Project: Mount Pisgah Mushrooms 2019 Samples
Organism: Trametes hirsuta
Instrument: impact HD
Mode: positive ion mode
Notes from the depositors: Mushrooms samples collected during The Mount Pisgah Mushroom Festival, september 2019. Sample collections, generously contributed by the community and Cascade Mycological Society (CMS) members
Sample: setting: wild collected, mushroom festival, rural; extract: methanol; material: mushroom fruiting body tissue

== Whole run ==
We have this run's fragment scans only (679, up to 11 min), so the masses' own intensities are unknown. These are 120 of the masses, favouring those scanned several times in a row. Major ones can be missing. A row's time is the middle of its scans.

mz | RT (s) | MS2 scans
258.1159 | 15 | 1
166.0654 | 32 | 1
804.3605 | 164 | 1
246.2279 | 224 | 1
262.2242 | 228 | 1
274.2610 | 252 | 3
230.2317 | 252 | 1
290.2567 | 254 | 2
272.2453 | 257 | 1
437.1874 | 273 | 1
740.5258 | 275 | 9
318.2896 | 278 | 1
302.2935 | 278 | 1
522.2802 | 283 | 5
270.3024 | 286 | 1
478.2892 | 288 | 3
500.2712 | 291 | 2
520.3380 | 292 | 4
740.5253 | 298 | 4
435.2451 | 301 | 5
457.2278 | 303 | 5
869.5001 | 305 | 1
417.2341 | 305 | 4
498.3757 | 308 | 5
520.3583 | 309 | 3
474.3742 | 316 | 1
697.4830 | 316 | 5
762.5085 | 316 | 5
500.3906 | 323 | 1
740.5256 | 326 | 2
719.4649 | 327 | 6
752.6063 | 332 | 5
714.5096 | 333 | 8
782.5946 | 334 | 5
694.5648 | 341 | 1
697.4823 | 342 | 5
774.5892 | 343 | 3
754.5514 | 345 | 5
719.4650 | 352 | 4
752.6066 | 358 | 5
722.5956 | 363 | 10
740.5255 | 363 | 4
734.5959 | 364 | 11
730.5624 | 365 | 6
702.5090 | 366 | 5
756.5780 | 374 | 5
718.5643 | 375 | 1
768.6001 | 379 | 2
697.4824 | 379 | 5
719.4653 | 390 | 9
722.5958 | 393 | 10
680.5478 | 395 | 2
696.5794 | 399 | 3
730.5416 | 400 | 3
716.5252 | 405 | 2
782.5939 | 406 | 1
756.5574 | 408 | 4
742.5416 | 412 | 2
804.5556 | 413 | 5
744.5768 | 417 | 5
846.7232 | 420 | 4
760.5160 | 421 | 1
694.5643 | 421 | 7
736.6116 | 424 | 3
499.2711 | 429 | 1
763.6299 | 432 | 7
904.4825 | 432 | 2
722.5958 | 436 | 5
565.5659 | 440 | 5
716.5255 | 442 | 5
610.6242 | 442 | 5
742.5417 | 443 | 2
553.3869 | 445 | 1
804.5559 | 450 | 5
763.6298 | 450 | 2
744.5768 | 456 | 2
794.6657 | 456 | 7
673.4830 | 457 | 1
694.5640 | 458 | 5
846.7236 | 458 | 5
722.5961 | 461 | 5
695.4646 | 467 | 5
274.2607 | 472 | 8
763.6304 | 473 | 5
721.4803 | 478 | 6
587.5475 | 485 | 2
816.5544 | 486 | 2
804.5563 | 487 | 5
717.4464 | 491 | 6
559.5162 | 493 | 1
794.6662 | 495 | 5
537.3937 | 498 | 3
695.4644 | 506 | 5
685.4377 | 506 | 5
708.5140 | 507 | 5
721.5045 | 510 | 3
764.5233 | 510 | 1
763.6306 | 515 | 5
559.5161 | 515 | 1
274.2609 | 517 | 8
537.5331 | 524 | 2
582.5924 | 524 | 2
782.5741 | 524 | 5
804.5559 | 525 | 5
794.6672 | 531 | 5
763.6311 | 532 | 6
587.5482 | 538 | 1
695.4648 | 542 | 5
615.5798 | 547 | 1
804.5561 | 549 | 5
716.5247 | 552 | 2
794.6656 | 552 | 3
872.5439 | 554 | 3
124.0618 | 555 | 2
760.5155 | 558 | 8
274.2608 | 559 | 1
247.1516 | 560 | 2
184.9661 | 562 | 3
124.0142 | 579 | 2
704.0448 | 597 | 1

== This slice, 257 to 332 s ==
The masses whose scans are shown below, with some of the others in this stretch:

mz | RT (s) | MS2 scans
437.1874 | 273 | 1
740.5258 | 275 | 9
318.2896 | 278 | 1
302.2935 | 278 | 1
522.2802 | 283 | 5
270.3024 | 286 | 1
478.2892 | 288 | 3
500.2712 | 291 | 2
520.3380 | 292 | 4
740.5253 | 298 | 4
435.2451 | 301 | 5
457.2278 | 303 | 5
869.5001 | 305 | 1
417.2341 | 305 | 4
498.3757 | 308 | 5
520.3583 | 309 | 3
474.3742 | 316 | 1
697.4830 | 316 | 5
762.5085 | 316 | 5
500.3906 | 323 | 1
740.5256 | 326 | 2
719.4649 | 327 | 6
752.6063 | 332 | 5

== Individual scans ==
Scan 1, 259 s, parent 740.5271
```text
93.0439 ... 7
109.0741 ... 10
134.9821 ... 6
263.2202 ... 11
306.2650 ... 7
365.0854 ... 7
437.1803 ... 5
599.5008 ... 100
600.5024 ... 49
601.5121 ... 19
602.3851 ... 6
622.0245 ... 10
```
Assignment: PE 36:4, C41H74NO8P, [M+H]+; phosphatidylethanolamine by its class-specific fragments.
Assigned peaks: 306.2650 C16H36NO4+; 599.5008 C39H67O4+

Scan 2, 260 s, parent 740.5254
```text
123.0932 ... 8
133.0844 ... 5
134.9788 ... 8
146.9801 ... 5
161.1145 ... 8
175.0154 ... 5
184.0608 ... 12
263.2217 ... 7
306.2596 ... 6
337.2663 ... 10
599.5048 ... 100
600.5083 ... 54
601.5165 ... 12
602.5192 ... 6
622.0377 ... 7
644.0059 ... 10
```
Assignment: Likely formula C41H74NO8P ([M+H]+, ion C41H75NO8P+). Likely class: Glycerophospholipids.
Assigned peaks: 175.0154 C6H8O4P+; 184.0608 C8H10NO4+; 263.2217 C14H31O4+; 599.5048 C39H67O4+; 600.5083 C35H71NO4P+; 601.5165 C39H69O4+

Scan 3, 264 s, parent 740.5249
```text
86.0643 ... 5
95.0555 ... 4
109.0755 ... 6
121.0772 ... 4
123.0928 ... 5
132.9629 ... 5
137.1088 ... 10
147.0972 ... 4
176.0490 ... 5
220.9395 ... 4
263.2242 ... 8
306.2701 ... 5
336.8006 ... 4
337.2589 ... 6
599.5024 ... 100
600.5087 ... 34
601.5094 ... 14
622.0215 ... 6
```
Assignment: phosphatidylethanolamine; PE 36:4; C41H74NO8P; [M+H]+.
Assigned peaks: 599.5024 C39H67O4+

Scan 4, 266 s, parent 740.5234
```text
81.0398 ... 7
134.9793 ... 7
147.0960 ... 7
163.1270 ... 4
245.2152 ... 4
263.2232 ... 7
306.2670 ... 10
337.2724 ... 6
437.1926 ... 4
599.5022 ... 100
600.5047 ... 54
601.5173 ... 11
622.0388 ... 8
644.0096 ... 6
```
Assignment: phosphatidylethanolamine; PE 36:4; C41H74NO8P; [M+H]+.
Assigned peaks: 337.2724 C21H37O3+; 599.5022 C39H67O4+; 601.5173 C39H69O4+

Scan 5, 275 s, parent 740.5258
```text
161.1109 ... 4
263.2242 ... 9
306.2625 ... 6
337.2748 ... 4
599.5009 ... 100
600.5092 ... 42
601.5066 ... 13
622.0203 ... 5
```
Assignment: Fragments are those of a phosphatidylethanolamine. Mass fits PE 36:4, C41H74NO8P, as [M+H]+.
Assigned peaks: 306.2625 C16H36NO4+; 337.2748 C21H37O3+; 599.5009 C39H67O4+; 600.5092 C35H71NO4P+

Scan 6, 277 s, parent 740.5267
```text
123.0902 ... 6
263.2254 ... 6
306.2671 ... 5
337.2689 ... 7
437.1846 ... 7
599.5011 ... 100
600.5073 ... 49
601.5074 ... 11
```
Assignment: [M+H]+ of PE 36:4, C41H74NO8P (rule-based lipid annotation).
Assigned peaks: 599.5011 C39H67O4+

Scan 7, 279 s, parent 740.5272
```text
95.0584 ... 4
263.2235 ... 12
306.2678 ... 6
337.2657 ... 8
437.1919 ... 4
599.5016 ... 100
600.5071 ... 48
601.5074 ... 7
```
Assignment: phosphatidylethanolamine; PE 36:4; C41H74NO8P; [M+H]+.
Assigned peaks: 263.2235 C17H29NO+•; 599.5016 C39H67O4+

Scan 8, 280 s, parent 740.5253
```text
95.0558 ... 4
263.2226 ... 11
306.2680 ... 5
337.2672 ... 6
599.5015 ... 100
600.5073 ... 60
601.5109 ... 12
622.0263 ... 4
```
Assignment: Fragments are those of a phosphatidylethanolamine. Mass fits PE 36:4, C41H74NO8P, as [M+H]+.
Assigned peaks: 263.2226 C14H31O4+; 599.5015 C39H67O4+

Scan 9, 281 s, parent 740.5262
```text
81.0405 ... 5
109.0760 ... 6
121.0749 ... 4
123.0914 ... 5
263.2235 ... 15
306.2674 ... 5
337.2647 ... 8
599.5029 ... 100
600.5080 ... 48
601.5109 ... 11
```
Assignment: Fragments are those of a phosphatidylethanolamine. Mass fits PE 36:4, C41H74NO8P, as [M+H]+. Sum composition; the individual chains are not resolved.
Assigned peaks: 263.2235 C17H29NO+•; 599.5029 C39H67O4+

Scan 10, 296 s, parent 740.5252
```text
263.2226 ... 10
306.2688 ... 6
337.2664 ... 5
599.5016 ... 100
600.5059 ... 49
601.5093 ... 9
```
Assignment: Fragments are those of a phosphatidylethanolamine. Mass fits PE 36:4, C41H74NO8P, as [M+H]+.
Assigned peaks: 263.2226 C14H31O4+; 599.5016 C39H67O4+

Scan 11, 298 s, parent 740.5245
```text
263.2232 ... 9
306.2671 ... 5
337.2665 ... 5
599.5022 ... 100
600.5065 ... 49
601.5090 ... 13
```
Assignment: Fragments are those of a phosphatidylethanolamine. Mass fits PE 36:4, C41H74NO8P, as [M+H]+.
Assigned peaks: 599.5022 C39H67O4+

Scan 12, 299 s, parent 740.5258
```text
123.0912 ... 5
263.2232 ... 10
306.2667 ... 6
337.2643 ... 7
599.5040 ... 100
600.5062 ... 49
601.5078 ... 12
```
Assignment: [M+H]+ of PE 36:4, C41H74NO8P (rule-based lipid annotation).
Assigned peaks: 263.2232 C17H29NO+•; 599.5040 C39H67O4+

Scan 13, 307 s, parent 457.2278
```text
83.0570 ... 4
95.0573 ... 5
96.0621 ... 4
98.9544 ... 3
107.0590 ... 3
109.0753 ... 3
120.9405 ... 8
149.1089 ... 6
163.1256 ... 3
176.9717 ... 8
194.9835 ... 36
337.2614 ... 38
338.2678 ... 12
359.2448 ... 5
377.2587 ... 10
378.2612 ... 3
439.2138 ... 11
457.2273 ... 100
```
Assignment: Precursor loses HPO3 to 377.2587.

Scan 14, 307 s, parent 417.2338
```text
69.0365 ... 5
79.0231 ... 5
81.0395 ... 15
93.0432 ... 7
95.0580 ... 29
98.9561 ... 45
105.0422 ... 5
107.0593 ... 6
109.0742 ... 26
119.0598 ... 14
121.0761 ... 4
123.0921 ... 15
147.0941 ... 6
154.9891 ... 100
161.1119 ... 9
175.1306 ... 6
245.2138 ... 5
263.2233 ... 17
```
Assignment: Not annotated.

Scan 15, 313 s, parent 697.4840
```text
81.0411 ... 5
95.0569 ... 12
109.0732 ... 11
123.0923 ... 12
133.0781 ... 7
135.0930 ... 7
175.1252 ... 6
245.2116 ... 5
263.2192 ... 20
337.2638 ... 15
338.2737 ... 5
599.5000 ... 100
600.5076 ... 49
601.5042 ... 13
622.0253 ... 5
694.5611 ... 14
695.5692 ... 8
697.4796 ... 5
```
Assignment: The ion is C39H70O8P+.

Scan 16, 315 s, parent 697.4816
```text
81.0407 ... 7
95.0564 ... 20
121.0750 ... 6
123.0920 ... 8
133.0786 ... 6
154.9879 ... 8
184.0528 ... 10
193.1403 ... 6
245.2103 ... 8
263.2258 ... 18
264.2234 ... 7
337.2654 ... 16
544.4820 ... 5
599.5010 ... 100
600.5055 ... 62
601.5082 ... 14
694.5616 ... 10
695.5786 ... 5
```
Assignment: Likely formula C39H69O8P ([M+H]+, ion C39H70O8P+). Likely class: Glycerophospholipids.
Assigned peaks: 245.2103 C14H29O3+; 599.5010 C39H67O4+ (loss of H3PO4)

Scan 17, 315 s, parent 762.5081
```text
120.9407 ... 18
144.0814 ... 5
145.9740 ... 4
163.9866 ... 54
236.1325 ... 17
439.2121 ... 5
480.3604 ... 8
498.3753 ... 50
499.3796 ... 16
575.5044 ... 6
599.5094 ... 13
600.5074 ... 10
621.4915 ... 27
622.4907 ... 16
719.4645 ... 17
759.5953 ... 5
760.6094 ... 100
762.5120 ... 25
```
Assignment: Tentative composition C41H74NNaO8P+. This ion alone may not settle the call.

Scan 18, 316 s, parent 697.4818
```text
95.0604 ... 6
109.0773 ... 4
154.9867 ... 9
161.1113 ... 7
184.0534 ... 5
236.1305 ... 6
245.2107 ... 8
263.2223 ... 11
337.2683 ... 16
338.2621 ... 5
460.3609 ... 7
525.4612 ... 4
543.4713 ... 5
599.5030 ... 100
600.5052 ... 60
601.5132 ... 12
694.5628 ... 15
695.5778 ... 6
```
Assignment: Likely formula C39H69O8P ([M+H]+, ion C39H70O8P+). Likely class: Glycerophospholipids.
Assigned peaks: 245.2107 C14H29O3+; 263.2223 C14H31O4+; 599.5030 C39H67O4+ (loss of H3PO4)

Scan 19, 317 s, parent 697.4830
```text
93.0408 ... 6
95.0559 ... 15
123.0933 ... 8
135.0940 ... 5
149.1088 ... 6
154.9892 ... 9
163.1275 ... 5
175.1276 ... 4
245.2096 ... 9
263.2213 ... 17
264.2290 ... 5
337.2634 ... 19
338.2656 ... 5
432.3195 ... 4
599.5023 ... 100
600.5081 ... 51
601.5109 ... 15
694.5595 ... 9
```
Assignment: Likely formula C39H69O8P ([M+H]+, ion C39H70O8P+). Likely class: Glycerophospholipids.
Assigned peaks: 154.9892 C6H4O3P+; 263.2213 C14H31O4+; 599.5023 C39H67O4+ (loss of H3PO4); 600.5081 C39H68O4+•

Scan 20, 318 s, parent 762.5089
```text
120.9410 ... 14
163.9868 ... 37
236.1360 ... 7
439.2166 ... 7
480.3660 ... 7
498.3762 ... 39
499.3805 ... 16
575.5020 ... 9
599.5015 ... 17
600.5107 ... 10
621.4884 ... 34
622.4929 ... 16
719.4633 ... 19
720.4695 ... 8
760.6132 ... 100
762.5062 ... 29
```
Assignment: Tentative composition C41H74NNaO8P+. This ion alone may not settle the call.

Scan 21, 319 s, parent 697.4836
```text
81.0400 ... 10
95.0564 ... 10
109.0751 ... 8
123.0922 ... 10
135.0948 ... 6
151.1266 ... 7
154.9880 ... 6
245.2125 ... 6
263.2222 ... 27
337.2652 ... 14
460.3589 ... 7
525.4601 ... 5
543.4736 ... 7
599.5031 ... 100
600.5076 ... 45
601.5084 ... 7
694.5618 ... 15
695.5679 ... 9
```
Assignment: Likely formula C39H69O8P ([M+H]+, ion C39H70O8P+). Likely class: Glycerophospholipids.
Assigned peaks: 263.2222 C14H31O4+; 599.5031 C39H67O4+ (loss of H3PO4)

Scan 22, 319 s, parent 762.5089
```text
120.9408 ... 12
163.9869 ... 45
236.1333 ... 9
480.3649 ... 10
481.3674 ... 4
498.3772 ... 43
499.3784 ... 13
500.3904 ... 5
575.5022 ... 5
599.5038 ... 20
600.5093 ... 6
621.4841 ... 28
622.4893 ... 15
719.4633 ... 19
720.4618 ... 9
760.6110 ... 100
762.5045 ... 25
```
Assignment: Tentative composition C41H74NNaO8P+. This ion alone may not settle the call.

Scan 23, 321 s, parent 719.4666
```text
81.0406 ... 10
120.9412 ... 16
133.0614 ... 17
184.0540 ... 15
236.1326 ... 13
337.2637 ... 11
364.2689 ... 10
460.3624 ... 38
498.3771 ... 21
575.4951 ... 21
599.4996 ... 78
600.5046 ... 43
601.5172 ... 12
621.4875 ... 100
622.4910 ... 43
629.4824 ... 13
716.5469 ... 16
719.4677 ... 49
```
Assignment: Tentatively the lipid PA 36:4 (C39H69O8P, [M+Na]+).
Assigned peaks: 599.4996 C37H68NaO4+; 621.4875 C39H66NaO4+ (loss of H3PO4); 719.4677 C39H69NaO8P+ precursor

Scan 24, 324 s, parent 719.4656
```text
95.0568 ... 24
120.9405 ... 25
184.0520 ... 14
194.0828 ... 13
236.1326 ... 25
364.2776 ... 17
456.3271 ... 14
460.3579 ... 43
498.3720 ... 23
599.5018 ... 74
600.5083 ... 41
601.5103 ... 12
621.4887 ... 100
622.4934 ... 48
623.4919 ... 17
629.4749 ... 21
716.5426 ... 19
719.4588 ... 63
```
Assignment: Tentatively the lipid PA 36:4 (C39H69O8P, [M+Na]+).
Assigned peaks: 184.0520 C12H8O2+•; 364.2776 C26H36O+•; 498.3720 C32H50O4+•; 599.5018 C37H68NaO4+; 621.4887 C39H66NaO4+ (loss of H3PO4); 719.4588 C39H69NaO8P+ precursor

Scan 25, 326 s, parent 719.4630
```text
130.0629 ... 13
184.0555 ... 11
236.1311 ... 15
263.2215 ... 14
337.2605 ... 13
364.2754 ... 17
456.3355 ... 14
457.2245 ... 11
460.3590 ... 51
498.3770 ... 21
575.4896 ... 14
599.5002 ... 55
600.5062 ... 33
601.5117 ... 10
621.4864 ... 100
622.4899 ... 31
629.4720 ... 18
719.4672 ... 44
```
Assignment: Tentatively the lipid PA 36:4 (C39H69O8P, [M+Na]+).
Assigned peaks: 263.2215 C14H31O4+; 599.5002 C37H68NaO4+; 621.4864 C39H66NaO4+ (loss of H3PO4); 719.4672 C39H69NaO8P+ precursor

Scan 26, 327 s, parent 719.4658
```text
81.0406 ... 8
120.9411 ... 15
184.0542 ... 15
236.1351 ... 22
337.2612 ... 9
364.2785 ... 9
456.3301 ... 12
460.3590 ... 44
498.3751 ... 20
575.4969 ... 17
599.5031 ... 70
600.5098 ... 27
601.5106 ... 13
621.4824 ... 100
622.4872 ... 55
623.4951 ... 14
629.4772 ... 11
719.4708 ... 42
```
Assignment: Tentatively the lipid PA 36:4 (C39H69O8P, [M+Na]+).

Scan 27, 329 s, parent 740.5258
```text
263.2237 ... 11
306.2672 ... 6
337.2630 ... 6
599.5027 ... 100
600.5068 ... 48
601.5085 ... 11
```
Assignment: PE 36:4, C41H74NO8P, [M+H]+; phosphatidylethanolamine by its class-specific fragments.
Assigned peaks: 263.2237 C17H29NO+•; 599.5027 C39H67O4+

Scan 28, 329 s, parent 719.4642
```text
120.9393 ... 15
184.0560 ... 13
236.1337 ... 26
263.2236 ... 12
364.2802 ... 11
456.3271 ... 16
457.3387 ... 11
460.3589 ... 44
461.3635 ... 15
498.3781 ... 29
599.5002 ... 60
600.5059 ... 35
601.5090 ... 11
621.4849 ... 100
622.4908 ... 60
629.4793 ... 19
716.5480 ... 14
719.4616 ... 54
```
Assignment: Tentatively the lipid PA 36:4 (C39H69O8P, [M+Na]+).
Assigned peaks: 599.5002 C37H68NaO4+; 621.4849 C39H66NaO4+ (loss of H3PO4); 622.4908 C39H67NaO4+•; 719.4616 C39H69NaO8P+ precursor

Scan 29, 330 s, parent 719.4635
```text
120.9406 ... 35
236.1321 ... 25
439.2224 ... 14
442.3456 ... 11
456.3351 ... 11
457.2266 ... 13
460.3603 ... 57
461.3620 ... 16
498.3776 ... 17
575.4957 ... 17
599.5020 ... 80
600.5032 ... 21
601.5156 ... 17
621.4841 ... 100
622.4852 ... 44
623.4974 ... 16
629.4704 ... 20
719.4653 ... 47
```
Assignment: Tentatively the lipid PA 36:4 (C39H69O8P, [M+Na]+).
Assigned peaks: 442.3456 C29H46O3+•; 599.5020 C37H68NaO4+; 621.4841 C39H66NaO4+ (loss of H3PO4); 719.4653 C39H69NaO8P+ precursor

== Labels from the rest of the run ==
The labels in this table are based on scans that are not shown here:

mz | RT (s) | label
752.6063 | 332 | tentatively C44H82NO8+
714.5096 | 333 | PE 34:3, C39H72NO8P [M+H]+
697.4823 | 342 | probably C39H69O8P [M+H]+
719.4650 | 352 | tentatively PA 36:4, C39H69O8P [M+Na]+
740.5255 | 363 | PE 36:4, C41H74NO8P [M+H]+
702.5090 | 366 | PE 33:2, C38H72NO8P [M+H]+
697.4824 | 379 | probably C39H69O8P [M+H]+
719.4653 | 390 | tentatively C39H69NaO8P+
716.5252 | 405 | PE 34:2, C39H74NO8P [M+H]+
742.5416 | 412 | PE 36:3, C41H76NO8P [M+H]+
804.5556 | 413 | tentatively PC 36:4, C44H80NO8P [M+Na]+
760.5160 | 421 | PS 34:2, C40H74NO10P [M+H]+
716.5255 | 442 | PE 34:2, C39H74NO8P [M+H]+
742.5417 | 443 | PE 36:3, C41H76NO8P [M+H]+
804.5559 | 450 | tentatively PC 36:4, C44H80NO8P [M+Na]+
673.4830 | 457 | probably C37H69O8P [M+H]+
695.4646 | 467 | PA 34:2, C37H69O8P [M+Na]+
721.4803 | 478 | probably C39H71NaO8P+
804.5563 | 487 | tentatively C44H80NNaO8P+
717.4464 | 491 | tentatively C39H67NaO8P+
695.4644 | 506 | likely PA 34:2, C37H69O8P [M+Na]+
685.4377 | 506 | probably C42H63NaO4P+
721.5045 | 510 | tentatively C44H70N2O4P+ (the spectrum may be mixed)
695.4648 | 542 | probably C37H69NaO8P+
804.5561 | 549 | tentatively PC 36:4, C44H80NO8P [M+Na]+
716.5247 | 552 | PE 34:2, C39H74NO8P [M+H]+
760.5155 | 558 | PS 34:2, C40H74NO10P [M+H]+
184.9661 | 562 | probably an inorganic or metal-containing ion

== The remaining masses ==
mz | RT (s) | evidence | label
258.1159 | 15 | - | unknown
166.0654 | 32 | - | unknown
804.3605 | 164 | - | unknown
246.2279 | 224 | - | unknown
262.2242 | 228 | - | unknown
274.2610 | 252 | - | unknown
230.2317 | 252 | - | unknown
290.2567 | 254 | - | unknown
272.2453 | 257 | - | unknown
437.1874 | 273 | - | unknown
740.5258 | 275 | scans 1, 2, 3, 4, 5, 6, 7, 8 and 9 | PE 36:4, C41H74NO8P [M+H]+
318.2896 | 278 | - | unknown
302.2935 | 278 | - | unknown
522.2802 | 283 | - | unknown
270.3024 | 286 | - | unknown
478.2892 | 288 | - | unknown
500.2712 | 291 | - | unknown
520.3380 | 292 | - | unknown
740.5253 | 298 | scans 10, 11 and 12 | PE 36:4, C41H74NO8P [M+H]+
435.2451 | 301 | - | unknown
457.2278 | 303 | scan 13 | unknown
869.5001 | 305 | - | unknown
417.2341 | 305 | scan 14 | unknown
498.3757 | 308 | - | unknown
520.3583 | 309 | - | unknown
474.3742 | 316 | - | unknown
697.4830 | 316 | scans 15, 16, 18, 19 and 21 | probably C39H69O8P [M+H]+
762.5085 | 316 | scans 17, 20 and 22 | tentatively C41H74NNaO8P+
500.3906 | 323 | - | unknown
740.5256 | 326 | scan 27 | PE 36:4, C41H74NO8P [M+H]+
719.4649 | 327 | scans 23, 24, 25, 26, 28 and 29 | tentatively PA 36:4, C39H69O8P [M+Na]+
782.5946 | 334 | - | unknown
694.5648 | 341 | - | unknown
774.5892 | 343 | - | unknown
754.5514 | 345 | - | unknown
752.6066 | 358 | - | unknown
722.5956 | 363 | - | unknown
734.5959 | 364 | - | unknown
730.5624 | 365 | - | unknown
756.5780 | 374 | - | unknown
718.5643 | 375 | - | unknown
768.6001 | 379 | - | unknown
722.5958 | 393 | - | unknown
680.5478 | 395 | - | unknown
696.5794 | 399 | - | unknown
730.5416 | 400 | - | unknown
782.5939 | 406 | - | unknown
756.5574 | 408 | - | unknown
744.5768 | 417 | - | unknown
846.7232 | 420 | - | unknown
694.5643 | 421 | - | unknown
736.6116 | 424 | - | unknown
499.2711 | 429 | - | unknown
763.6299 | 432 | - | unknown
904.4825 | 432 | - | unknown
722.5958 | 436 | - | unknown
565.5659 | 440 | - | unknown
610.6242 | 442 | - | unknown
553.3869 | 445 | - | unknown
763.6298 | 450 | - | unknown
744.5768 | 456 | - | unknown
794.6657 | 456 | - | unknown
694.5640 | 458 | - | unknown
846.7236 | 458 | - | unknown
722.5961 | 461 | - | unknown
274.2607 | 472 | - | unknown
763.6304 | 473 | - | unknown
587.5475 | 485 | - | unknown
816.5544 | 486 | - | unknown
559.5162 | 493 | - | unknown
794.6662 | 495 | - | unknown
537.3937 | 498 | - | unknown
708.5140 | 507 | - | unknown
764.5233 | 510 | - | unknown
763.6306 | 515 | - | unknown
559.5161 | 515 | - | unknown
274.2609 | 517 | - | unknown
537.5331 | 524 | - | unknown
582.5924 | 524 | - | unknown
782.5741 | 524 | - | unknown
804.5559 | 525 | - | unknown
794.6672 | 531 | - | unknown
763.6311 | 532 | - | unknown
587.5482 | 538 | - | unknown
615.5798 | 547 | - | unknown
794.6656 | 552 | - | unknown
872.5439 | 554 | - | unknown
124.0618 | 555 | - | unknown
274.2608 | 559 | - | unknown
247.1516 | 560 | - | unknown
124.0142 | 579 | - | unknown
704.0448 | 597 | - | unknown